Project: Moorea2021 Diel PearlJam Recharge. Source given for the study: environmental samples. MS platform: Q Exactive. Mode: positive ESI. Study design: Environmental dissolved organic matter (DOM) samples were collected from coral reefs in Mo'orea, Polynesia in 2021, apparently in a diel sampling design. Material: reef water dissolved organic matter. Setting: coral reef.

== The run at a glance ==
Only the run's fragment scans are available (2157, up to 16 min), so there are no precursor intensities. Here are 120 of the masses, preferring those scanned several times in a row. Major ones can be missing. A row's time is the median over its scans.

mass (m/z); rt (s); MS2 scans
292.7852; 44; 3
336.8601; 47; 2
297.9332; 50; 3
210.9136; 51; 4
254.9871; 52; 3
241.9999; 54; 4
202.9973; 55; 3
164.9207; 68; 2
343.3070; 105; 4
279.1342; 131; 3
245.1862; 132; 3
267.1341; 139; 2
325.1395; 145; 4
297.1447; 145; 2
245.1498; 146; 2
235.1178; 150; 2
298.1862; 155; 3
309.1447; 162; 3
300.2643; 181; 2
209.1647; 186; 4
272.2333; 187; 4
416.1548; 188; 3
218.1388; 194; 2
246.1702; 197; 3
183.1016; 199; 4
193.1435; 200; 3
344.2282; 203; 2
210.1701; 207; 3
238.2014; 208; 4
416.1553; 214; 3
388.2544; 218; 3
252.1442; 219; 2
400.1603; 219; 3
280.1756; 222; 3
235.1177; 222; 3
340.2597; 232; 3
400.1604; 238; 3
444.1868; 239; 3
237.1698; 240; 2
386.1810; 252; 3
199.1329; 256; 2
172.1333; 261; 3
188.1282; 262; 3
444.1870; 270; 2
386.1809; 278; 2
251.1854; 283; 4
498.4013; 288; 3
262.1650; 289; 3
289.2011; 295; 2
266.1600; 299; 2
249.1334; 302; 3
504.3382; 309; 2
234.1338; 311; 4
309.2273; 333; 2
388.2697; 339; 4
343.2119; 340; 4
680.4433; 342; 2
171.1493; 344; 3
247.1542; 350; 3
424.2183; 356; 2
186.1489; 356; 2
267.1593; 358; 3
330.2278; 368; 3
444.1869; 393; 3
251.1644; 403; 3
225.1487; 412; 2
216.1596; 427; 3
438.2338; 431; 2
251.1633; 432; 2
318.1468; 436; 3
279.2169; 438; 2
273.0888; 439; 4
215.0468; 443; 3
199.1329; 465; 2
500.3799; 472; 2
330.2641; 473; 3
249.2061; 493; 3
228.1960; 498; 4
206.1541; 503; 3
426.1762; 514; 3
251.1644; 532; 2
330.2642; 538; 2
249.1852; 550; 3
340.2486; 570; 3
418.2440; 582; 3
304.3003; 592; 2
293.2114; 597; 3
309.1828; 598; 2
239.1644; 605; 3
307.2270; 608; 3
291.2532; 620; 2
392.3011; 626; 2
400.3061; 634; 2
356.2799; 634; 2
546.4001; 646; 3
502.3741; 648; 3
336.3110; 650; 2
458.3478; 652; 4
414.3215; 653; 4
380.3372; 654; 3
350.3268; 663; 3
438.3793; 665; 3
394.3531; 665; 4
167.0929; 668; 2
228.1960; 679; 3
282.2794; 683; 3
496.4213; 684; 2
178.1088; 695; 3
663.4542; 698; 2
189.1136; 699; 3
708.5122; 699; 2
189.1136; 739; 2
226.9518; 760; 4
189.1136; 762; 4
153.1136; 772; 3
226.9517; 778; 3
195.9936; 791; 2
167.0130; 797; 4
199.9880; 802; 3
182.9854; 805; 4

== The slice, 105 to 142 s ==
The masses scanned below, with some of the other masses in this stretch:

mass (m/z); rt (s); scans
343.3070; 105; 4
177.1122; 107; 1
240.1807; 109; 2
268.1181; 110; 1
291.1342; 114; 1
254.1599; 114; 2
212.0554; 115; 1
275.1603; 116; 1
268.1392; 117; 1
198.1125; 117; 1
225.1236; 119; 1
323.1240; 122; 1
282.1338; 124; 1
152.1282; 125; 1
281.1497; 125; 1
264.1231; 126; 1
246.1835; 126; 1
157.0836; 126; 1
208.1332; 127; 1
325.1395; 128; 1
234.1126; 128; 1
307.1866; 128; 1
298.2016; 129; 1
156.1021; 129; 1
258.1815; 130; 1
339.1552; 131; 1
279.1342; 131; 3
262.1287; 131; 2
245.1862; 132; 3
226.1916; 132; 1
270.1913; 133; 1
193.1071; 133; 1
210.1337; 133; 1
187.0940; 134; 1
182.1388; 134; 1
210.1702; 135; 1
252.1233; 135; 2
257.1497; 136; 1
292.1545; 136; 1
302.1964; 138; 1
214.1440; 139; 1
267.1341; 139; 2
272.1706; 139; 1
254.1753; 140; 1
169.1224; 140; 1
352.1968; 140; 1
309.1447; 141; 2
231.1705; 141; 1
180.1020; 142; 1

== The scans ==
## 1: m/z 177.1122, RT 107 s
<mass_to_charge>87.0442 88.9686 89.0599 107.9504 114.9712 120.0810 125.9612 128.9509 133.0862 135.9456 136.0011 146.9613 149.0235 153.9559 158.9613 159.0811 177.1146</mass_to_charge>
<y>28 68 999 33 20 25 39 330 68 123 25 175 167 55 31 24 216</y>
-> Composition C8H17O4+; not identified further.
Assigned peaks:
- m/z 89.0599 C4H9O2+ loss of C4H8O2
- m/z 133.0862 C6H13O3+ loss of C2H4O

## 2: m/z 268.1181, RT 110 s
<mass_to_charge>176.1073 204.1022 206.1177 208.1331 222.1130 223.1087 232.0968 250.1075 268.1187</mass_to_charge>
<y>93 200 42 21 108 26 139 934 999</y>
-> C13H18NO5+; most likely C13H17NO5 as [M+H]+. No structure assigned.
Assigned peaks:
- m/z 176.1073 C11H14NO+ loss of C2H4O4
- m/z 204.1022 C12H14NO2+ loss of CH2O2 + H2O
- m/z 206.1177 C12H16NO2+ loss of CH2O3
- m/z 222.1130 C12H16NO3+ loss of CH2O2
- m/z 232.0968 C13H14NO3+ loss of 2 H2O
- m/z 250.1075 C13H16NO4+ loss of H2O
- m/z 268.1187 precursor

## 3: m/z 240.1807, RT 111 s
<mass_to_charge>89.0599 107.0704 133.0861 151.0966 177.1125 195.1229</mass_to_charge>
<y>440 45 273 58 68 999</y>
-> Likely 3,6,9,12-Tetraoxatetradecan-1-ol, CCOCCOCCOCCOCCO (C10H22O5, [M+NH4]+).
Chance of each structure for C10H22O5 [M+NH4]+:
- 3,6,9,12-Tetraoxatetradecan-1-ol, CCOCCOCCOCCOCCO (0.73)
- something else (0.27)
Assigned peaks:
- m/z 89.0599 C4H9O2+
- m/z 107.0704 C4H11O3+ (piece *OCCOCCO)
- m/z 151.0966 C6H15O4+ (piece *OCCOCCOCCO)
- m/z 177.1125 C8H17O4+
- m/z 195.1229 C8H19O5+ loss of C2H7N

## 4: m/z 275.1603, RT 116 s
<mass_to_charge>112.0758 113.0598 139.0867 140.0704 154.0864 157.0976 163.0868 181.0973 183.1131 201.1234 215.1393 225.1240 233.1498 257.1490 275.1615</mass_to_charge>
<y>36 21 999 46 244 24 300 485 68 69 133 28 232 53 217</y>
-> Composition C12H23N2O5+; not identified further.
Assigned peaks:
- m/z 139.0867 C7H11N2O+ loss of C5H12O4
- m/z 140.0704 C7H10NO2+ loss of C5H13NO3
- m/z 154.0864 C8H12NO2+ loss of C4H11NO3
- m/z 163.0868 C9H11N2O+
- m/z 181.0973 C9H13N2O2+
- m/z 183.1131 C9H15N2O2+ loss of C3H8O3
- m/z 201.1234 C9H17N2O3+ loss of C3H6O2
- m/z 215.1393 C10H19N2O3+ loss of C2H4O2
- m/z 233.1498 C10H21N2O4+ loss of C2H2O
- m/z 257.1490 C12H21N2O4+ loss of H2O
- m/z 275.1615 precursor

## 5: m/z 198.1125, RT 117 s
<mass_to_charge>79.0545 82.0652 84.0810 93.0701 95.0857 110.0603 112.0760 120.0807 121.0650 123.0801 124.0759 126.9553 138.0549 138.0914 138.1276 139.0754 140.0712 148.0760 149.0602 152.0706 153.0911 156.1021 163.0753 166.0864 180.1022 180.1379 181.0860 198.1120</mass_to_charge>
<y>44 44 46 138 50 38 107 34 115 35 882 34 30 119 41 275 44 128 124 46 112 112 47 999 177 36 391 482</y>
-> Composition C10H16NO3+; not identified further.
Assigned peaks:
- m/z 79.0545 C6H7+ loss of C4H9NO3
- m/z 82.0652 C5H8N+ loss of C5H8O3
- m/z 84.0810 C5H10N+ loss of C5H6O3
- m/z 93.0701 C7H9+ loss of C3H7NO3
- m/z 95.0857 C7H11+ loss of C3H5NO3
- m/z 112.0760 C6H10NO+ loss of C4H6O2
- m/z 121.0650 C8H9O+ loss of C2H7NO2
- m/z 124.0759 C7H10NO+ loss of C3H6O2
- m/z 138.0914 C8H12NO+ loss of C2H4O2
- m/z 139.0754 C8H11O2+ loss of C2H5NO
- m/z 140.0712 C7H10NO2+ loss of C3H6O
- m/z 148.0760 C9H10NO+
- m/z 149.0602 C9H9O2+
- m/z 152.0706 C8H10NO2+ loss of C2H6O
- m/z 153.0911 C9H13O2+ loss of CH3NO
- m/z 156.1021 C8H14NO2+ loss of C2H2O
- m/z 163.0753 C10H11O2+ loss of H2O + NH3
- m/z 166.0864 C9H12NO2+ loss of CH4O
- m/z 180.1022 C10H14NO2+ loss of H2O
- m/z 181.0860 C10H13O3+ loss of NH3
- m/z 198.1120 precursor

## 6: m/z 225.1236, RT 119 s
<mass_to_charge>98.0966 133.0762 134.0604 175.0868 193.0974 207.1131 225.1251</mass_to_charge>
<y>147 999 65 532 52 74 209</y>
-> C11H17N2O3+; most likely C11H16N2O3 as [M+H]+. No structure assigned. Class: Benzene and substituted derivatives.
Assigned peaks:
- m/z 98.0966 C6H12N+ loss of C5H5NO3
- m/z 133.0762 C8H9N2+ loss of C3H8O3
- m/z 134.0604 C8H8NO+ loss of C3H9NO2
- m/z 175.0868 C10H11N2O+
- m/z 193.0974 C10H13N2O2+ loss of CH4O
- m/z 207.1131 C11H15N2O2+ loss of H2O
- m/z 225.1251 precursor

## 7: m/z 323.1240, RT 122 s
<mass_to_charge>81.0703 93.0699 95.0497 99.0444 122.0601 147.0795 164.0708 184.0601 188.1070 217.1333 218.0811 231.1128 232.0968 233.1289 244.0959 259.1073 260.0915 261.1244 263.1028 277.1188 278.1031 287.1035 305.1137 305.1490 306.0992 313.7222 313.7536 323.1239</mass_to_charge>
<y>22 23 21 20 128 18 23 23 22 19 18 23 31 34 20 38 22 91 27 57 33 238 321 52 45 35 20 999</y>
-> Composition C15H19N2O6+; not identified further.
Assigned peaks:
- m/z 81.0703 C6H9+
- m/z 93.0699 C7H9+
- m/z 95.0497 C6H7O+
- m/z 99.0444 C5H7O2+
- m/z 122.0601 C7H8NO+
- m/z 164.0708 C9H10NO2+ loss of C6H9NO4
- m/z 184.0601 C8H10NO4+ loss of C7H9NO2
- m/z 188.1070 C12H14NO+ loss of C3H5NO5
- m/z 217.1333 C13H17N2O+ loss of C2H2O5
- m/z 218.0811 C12H12NO3+ loss of C3H7NO3
- m/z 231.1128 C13H15N2O2+ loss of C2H4O4
- m/z 232.0968 C13H14NO3+ loss of C2H5NO3
- m/z 233.1289 C13H17N2O2+ loss of C2H2O4
- m/z 259.1073 C14H15N2O3+ loss of CH2O2 + H2O
- m/z 260.0915 C14H14NO4+ loss of CH5NO2
- m/z 261.1244 C14H17N2O3+ loss of CH2O3
- m/z 263.1028 C13H15N2O4+ loss of C2H4O2
- m/z 277.1188 C14H17N2O4+ loss of CH2O2
- m/z 278.1031 C14H16NO5+ loss of CH3NO
- m/z 287.1035 C15H15N2O4+ loss of 2 H2O
- m/z 305.1137 C15H17N2O5+ loss of H2O
- m/z 323.1239 precursor

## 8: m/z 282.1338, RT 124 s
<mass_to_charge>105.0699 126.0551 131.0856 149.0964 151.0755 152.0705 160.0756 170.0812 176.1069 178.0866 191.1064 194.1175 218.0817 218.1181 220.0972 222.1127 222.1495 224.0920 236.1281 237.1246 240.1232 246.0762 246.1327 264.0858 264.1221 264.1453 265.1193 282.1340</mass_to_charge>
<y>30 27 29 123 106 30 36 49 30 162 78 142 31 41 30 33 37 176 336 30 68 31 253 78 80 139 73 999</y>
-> C14H20NO5+; most likely C14H19NO5 as [M+H]+. No structure assigned.
Assigned peaks:
- m/z 105.0699 C8H9+ loss of C6H11NO5
- m/z 126.0551 C6H8NO2+ loss of C8H12O3
- m/z 131.0856 C10H11+ loss of C4H9NO5
- m/z 149.0964 C10H13O+ loss of C4H7NO4
- m/z 151.0755 C9H11O2+ loss of C5H9NO3
- m/z 152.0705 C8H10NO2+ loss of C6H10O3
- m/z 160.0756 C10H10NO+ loss of C4H10O4
- m/z 170.0812 C8H12NO3+ loss of C6H8O2
- m/z 176.1069 C11H14NO+ loss of C3H6O4
- m/z 178.0866 C10H12NO2+ loss of C4H8O3
- m/z 191.1064 C12H15O2+ loss of C2H5NO3
- m/z 194.1175 C11H16NO2+ loss of C3H4O3
- m/z 218.0817 C12H12NO3+
- m/z 218.1181 C13H16NO2+ loss of CH2O2 + H2O
- m/z 220.0972 C12H14NO3+ loss of C2H6O2
- m/z 222.1127 C12H16NO3+ loss of C2H4O2
- m/z 224.0920 C11H14NO4+ loss of C3H6O
- m/z 236.1281 C13H18NO3+ loss of CH2O2
- m/z 240.1232 C12H18NO4+ loss of C2H2O
- m/z 282.1340 precursor

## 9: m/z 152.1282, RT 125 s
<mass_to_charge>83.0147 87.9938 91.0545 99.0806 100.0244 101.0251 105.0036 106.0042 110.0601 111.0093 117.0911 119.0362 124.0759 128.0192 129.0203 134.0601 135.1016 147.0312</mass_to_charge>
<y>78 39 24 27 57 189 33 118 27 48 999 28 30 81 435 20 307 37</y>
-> C6H18NO3+; most likely C6H14O3 as [M+NH4]+. No structure assigned.
Chance of each structure for C6H14O3 [M+NH4]+:
- Trimethylolpropane, CCC(CO)(CO)CO (0.15)
- 1,1'-oxydi-2-propanol, CC(O)COCC(C)O (0.14)
- 3-(3-hydroxypropoxy)propan-1-ol, OCCCOCCCO (0.04)
- something else (0.67)
Assigned peaks:
- m/z 117.0911 C6H13O2+ loss of H2O + NH3
- m/z 135.1016 C6H15O3+ loss of NH3

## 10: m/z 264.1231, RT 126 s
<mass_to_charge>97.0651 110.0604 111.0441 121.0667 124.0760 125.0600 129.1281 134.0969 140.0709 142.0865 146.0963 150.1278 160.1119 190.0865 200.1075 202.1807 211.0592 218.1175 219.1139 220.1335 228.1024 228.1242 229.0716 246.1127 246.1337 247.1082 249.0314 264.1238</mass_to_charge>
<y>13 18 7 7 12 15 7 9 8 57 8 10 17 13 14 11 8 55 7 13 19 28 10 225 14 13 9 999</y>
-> Composition C14H18NO4+; not identified further.
Assigned peaks:
- m/z 97.0651 C6H9O+ loss of C8H9NO3
- m/z 110.0604 C6H8NO+ loss of C8H10O3
- m/z 124.0760 C7H10NO+ loss of C7H8O3
- m/z 125.0600 C7H9O2+ loss of C7H9NO2
- m/z 142.0865 C7H12NO2+ loss of C7H6O2
- m/z 150.1278 C10H16N+ loss of C4H2O4
- m/z 160.1119 C11H14N+ loss of C3H4O4
- m/z 190.0865 C11H12NO2+ loss of C3H6O2
- m/z 200.1075 C13H14NO+ loss of CH2O2 + H2O
- m/z 218.1175 C13H16NO2+ loss of CH2O2
- m/z 220.1335 C13H18NO2+ loss of CO2
- m/z 228.1024 C14H14NO2+ loss of 2 H2O
- m/z 246.1127 C14H16NO3+ loss of H2O
- m/z 264.1238 precursor

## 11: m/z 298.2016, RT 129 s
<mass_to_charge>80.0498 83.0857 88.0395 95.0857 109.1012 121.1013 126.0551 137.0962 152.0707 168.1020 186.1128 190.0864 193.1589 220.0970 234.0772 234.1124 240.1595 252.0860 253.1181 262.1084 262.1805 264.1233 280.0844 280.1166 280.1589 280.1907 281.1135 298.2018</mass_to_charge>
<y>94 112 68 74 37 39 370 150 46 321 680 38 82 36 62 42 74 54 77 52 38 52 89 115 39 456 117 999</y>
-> Composition C16H28NO4+; not identified further.
Assigned peaks:
- m/z 80.0498 C5H6N+
- m/z 83.0857 C6H11+
- m/z 88.0395 C3H6NO2+
- m/z 95.0857 C7H11+
- m/z 109.1012 C8H13+ loss of C8H15NO4
- m/z 121.1013 C9H13+ loss of C7H15NO4
- m/z 126.0551 C6H8NO2+ loss of C10H20O2
- m/z 137.0962 C9H13O+ loss of C7H15NO3
- m/z 152.0707 C8H10NO2+ loss of C8H18O2
- m/z 168.1020 C9H14NO2+ loss of C7H14O2
- m/z 186.1128 C9H16NO3+ loss of C7H12O
- m/z 193.1589 C13H21O+ loss of C3H7NO3
- m/z 240.1595 C13H22NO3+ loss of C3H6O
- m/z 262.1805 C16H24NO2+ loss of 2 H2O
- m/z 280.1907 C16H26NO3+ loss of H2O
- m/z 298.2018 precursor

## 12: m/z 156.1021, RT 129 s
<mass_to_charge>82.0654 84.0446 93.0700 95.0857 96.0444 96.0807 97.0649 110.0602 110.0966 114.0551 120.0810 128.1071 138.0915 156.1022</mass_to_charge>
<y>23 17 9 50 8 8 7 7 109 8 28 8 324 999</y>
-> C8H14NO2+; most likely C8H13NO2 as [M+H]+. No structure assigned.
Assigned peaks:
- m/z 82.0654 C5H8N+ loss of C3H6O2
- m/z 84.0446 C4H6NO+ loss of C4H8O
- m/z 95.0857 C7H11+ loss of CH3NO2
- m/z 110.0966 C7H12N+ loss of CH2O2
- m/z 120.0810 C8H10N+ loss of 2 H2O
- m/z 138.0915 C8H12NO+ loss of H2O
- m/z 156.1022 precursor

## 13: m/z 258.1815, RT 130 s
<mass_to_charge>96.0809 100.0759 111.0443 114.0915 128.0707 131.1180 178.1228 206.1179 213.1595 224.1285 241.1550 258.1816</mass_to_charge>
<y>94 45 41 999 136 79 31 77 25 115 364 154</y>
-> C12H24N3O3+; most likely C12H23N3O3 as [M+H]+. No structure assigned. Class: Fatty Acyls.
Chance of each structure for C12H23N3O3 [M+H]+:
- NC(=O)CCCCCNC(=O)CCCCC(N)=O (in silico) (0.18)
- something else (0.82)
Assigned peaks:
- m/z 96.0809 C6H10N+ loss of C6H14N2O3
- m/z 100.0759 C5H10NO+ loss of C7H14N2O2
- m/z 111.0443 C6H7O2+ loss of C6H17N3O
- m/z 114.0915 C6H12NO+ loss of C6H12N2O2
- m/z 128.0707 C6H10NO2+ loss of C6H14N2O
- m/z 131.1180 C6H15N2O+ loss of C6H9NO2
- m/z 241.1550 C12H21N2O3+ loss of NH3
- m/z 258.1816 precursor

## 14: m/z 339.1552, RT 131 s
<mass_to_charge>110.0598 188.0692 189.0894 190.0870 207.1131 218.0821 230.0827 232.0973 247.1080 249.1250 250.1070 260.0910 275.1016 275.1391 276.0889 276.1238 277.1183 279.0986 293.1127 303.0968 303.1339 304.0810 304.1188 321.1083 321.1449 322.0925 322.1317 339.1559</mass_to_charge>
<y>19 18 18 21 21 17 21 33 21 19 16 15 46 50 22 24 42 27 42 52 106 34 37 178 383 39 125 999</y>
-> Composition C16H23N2O6+; not identified further.
Chance of each structure for C16H22N2O6 [M+H]+:
- Pyriferine b, C=C1CCC(OC)C(=O)C1=C(O)C1(C)NC(=O)CCC(N)C(=O)O1 (0.12)
- something else (0.88)
Assigned peaks:
- m/z 110.0598 C6H8NO+
- m/z 190.0870 C11H12NO2+ loss of C5H11NO4
- m/z 207.1131 C11H15N2O2+ loss of C5H8O4
- m/z 218.0821 C12H12NO3+ loss of C4H11NO3
- m/z 232.0973 C13H14NO3+ loss of C3H9NO3
- m/z 247.1080 C13H15N2O3+ loss of C3H8O3
- m/z 250.1070 C13H16NO4+ loss of C3H7NO2
- m/z 275.1391 C15H19N2O3+ loss of CH2O2 + H2O
- m/z 276.1238 C15H18NO4+ loss of CH5NO2
- m/z 277.1183 C14H17N2O4+ loss of C2H6O2
- m/z 279.0986 C13H15N2O5+ loss of C3H8O
- m/z 293.1127 C14H17N2O5+ loss of C2H6O
- m/z 303.1339 C16H19N2O4+ loss of 2 H2O
- m/z 304.1188 C16H18NO5+ loss of H2O + NH3
- m/z 321.1449 C16H21N2O5+ loss of H2O
- m/z 339.1559 precursor

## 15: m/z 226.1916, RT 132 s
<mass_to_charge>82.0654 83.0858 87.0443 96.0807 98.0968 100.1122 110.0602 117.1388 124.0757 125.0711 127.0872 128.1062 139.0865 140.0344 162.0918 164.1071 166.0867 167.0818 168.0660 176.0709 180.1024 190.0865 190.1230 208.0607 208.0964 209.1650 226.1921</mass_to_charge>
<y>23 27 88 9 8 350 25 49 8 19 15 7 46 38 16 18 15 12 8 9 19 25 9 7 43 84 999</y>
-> C12H24N3O+; most likely C12H23N3O as [M+H]+. No structure assigned.
Assigned peaks:
- m/z 82.0654 C5H8N+ loss of C7H16N2O
- m/z 83.0858 C6H11+ loss of C6H13N3O
- m/z 100.1122 C6H14N+ loss of C6H10N2O
- m/z 110.0602 C6H8NO+ loss of C6H16N2
- m/z 117.1388 C6H17N2+ loss of C6H7NO
- m/z 125.0711 C6H9N2O+ loss of C6H15N
- m/z 127.0872 C6H11N2O+ loss of C6H13N
- m/z 139.0865 C7H11N2O+ loss of C5H13N
- m/z 209.1650 C12H21N2O+ loss of NH3
- m/z 226.1921 precursor

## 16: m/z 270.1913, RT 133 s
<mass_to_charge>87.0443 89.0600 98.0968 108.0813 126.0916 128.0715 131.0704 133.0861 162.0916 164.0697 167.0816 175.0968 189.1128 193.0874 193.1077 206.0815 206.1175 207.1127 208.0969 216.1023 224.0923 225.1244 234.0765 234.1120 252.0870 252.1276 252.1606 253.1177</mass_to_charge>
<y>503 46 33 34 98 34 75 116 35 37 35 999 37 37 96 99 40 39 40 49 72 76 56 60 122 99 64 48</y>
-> No confident formula. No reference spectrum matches.

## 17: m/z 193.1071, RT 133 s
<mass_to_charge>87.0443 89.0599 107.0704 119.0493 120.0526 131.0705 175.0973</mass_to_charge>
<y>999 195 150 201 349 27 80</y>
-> C8H17O5+; most likely C8H16O5 as [M+H]+. No structure assigned.
Assigned peaks:
- m/z 87.0443 C4H7O2+ loss of C4H10O3
- m/z 89.0599 C4H9O2+ loss of C4H8O3
- m/z 107.0704 C4H11O3+ loss of C4H6O2
- m/z 175.0973 C8H15O4+ loss of H2O

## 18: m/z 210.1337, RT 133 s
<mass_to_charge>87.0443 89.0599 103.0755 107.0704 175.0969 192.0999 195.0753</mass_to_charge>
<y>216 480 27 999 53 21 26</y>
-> Comes out with scan 17, and together they fit one molecule, C8H16O5, as [M+H]+ there and [M+NH4]+ here. The ion is then C8H20NO5+.
Assigned peaks:
- m/z 87.0443 C4H7O2+
- m/z 89.0599 C4H9O2+ loss of C4H11NO3
- m/z 107.0704 C4H11O3+ loss of C4H9NO2
- m/z 175.0969 C8H15O4+ loss of H2O + NH3

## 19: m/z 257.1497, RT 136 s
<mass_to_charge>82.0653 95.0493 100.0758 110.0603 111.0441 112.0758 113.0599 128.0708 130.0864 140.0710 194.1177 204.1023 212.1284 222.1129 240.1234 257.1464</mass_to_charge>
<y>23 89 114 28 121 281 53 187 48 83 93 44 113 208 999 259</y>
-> Composition C12H21N2O4+; not identified further.
Assigned peaks:
- m/z 95.0493 C6H7O+ loss of C6H14N2O3
- m/z 100.0758 C5H10NO+ loss of C7H11NO3
- m/z 111.0441 C6H7O2+ loss of C6H14N2O2
- m/z 112.0758 C6H10NO+ loss of C6H11NO3
- m/z 113.0599 C6H9O2+ loss of C6H12N2O2
- m/z 128.0708 C6H10NO2+ loss of C6H11NO2
- m/z 130.0864 C6H12NO2+ loss of C6H9NO2
- m/z 140.0710 C7H10NO2+ loss of C5H11NO2
- m/z 194.1177 C11H16NO2+ loss of CH5NO2
- m/z 204.1023 C12H14NO2+ loss of 2 H2O + NH3
- m/z 212.1284 C11H18NO3+ loss of CH3NO
- m/z 222.1129 C12H16NO3+ loss of H2O + NH3
- m/z 240.1234 C12H18NO4+ loss of NH3

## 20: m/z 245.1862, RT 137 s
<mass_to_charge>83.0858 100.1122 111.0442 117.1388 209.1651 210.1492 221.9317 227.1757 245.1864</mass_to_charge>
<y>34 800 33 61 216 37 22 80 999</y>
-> C12H25N2O3+; most likely C12H24N2O3 as [M+H]+. No structure assigned.
Chance of each structure for C12H24N2O3 [M+H]+:
- 6-(6-aminohexylamino)-6-oxohexanoic acid, NCCCCCCNC(=O)CCCCC(=O)O (in silico) (0.22)
- something else (0.78)
Assigned peaks:
- m/z 83.0858 C6H11+ loss of C6H14N2O3
- m/z 100.1122 C6H14N+ loss of C6H11NO3
- m/z 111.0442 C6H7O2+
- m/z 117.1388 C6H17N2+ loss of C6H8O3
- m/z 209.1651 C12H21N2O+ loss of 2 H2O
- m/z 210.1492 C12H20NO2+ loss of H2O + NH3
- m/z 227.1757 C12H23N2O2+ loss of H2O
- m/z 245.1864 precursor

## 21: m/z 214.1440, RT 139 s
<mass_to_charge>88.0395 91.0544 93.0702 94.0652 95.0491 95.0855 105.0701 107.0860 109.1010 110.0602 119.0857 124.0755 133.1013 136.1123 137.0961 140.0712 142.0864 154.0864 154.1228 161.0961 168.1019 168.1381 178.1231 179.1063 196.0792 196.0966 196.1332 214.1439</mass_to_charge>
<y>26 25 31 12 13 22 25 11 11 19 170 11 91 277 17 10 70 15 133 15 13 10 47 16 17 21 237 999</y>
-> Composition C11H20NO3+; not identified further.
Assigned peaks:
- m/z 88.0395 C3H6NO2+ loss of C8H14O
- m/z 91.0544 C7H7+
- m/z 93.0702 C7H9+ loss of C4H11NO3
- m/z 94.0652 C6H8N+ loss of C5H12O3
- m/z 95.0491 C6H7O+ loss of C5H13NO2
- m/z 95.0855 C7H11+ loss of C4H9NO3
- m/z 105.0701 C8H9+
- m/z 110.0602 C6H8NO+ loss of C5H12O2
- m/z 119.0857 C9H11+
- m/z 124.0755 C7H10NO+ loss of C4H10O2
- m/z 133.1013 C10H13+
- m/z 136.1123 C9H14N+ loss of C2H6O3
- m/z 137.0961 C9H13O+ loss of C2H7NO2
- m/z 142.0864 C7H12NO2+ loss of C4H8O
- m/z 154.0864 C8H12NO2+ loss of C3H8O
- m/z 154.1228 C9H16NO+ loss of C2H4O2
- m/z 161.0961 C11H13O+ loss of 2 H2O + NH3
- m/z 168.1019 C9H14NO2+ loss of C2H6O
- m/z 178.1231 C11H16NO+ loss of 2 H2O
- m/z 179.1063 C11H15O2+ loss of H2O + NH3
- m/z 196.1332 C11H18NO2+ loss of H2O
- m/z 214.1439 precursor

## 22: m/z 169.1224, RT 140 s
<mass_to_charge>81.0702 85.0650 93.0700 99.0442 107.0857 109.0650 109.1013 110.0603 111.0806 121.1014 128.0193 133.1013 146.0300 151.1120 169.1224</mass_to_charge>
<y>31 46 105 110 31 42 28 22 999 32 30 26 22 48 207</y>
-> Composition C10H17O2+; not identified further.
Assigned peaks:
- m/z 85.0650 C5H9O+ loss of C5H8O
- m/z 93.0700 C7H9+ loss of C3H8O2
- m/z 99.0442 C5H7O2+ loss of C5H10
- m/z 109.0650 C7H9O+ loss of C3H8O
- m/z 111.0806 C7H11O+ loss of C3H6O
- m/z 151.1120 C10H15O+ loss of H2O
- m/z 169.1224 precursor

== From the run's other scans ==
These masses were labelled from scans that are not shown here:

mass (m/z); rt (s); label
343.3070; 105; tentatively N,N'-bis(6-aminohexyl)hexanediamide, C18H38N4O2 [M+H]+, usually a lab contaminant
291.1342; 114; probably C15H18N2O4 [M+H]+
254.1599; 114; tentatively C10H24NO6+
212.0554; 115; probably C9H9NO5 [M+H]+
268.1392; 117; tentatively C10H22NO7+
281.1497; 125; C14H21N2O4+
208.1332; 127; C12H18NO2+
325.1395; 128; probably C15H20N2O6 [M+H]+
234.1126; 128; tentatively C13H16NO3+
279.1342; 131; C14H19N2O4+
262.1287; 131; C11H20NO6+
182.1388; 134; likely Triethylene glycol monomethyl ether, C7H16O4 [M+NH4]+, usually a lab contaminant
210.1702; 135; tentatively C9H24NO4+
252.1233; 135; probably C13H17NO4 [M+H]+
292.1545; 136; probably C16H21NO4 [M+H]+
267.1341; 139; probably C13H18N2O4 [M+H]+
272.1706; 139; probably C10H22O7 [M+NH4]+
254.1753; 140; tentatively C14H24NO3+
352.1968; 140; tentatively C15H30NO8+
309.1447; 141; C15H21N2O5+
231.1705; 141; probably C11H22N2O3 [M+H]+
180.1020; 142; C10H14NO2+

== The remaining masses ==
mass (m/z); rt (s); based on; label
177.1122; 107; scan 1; C8H17O4+
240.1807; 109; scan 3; likely 3,6,9,12-Tetraoxatetradecan-1-ol, C10H22O5 [M+NH4]+, usually a lab contaminant
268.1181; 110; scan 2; probably C13H17NO5 [M+H]+
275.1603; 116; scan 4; C12H23N2O5+
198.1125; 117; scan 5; C10H16NO3+
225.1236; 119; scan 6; probably C11H16N2O3 [M+H]+
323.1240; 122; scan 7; C15H19N2O6+
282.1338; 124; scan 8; probably C14H19NO5 [M+H]+
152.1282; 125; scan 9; probably C6H14O3 [M+NH4]+
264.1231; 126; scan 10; C14H18NO4+
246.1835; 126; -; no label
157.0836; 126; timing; probably [M+Na]+ of the molecule that gives 152.1282 (C6H14O3)
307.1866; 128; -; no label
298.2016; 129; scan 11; C16H28NO4+
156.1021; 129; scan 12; probably C8H13NO2 [M+H]+
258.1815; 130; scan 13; probably C12H23N3O3 [M+H]+
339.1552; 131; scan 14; C16H23N2O6+
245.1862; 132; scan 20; probably C12H24N2O3 [M+H]+
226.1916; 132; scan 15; probably C12H23N3O [M+H]+
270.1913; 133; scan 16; no label
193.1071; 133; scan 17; probably C8H16O5 [M+H]+
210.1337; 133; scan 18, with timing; probably [M+NH4]+ of the molecule that gives 193.1071 (C8H16O5)
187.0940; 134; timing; probably [M+Na]+ of the molecule that gives 182.1388 (likely Triethylene glycol monomethyl ether), usually a lab contaminant
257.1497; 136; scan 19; C12H21N2O4+
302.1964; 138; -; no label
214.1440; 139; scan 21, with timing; probably [M+H-NH3]+ of the molecule that gives 231.1705 (C11H22N2O3)
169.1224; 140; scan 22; C10H17O2+

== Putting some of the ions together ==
- At 125 s, 2 masses probably come from one molecule, C6H14O3: 152.1282 [M+NH4]+ and 157.0836 [M+Na]+.
- At 133 s, 2 masses probably come from one molecule, C8H16O5: 193.1071 [M+H]+ and 210.1337 [M+NH4]+.
- At 134 s, 2 masses probably come from one molecule, likely Triethylene glycol monomethyl ether (C7H16O4), usually a lab contaminant: 182.1388 [M+NH4]+ and 187.0940 [M+Na]+.
- At 141 s, 2 masses probably come from one molecule, C11H22N2O3: 231.1705 [M+H]+ and 214.1440 [M+H-NH3]+.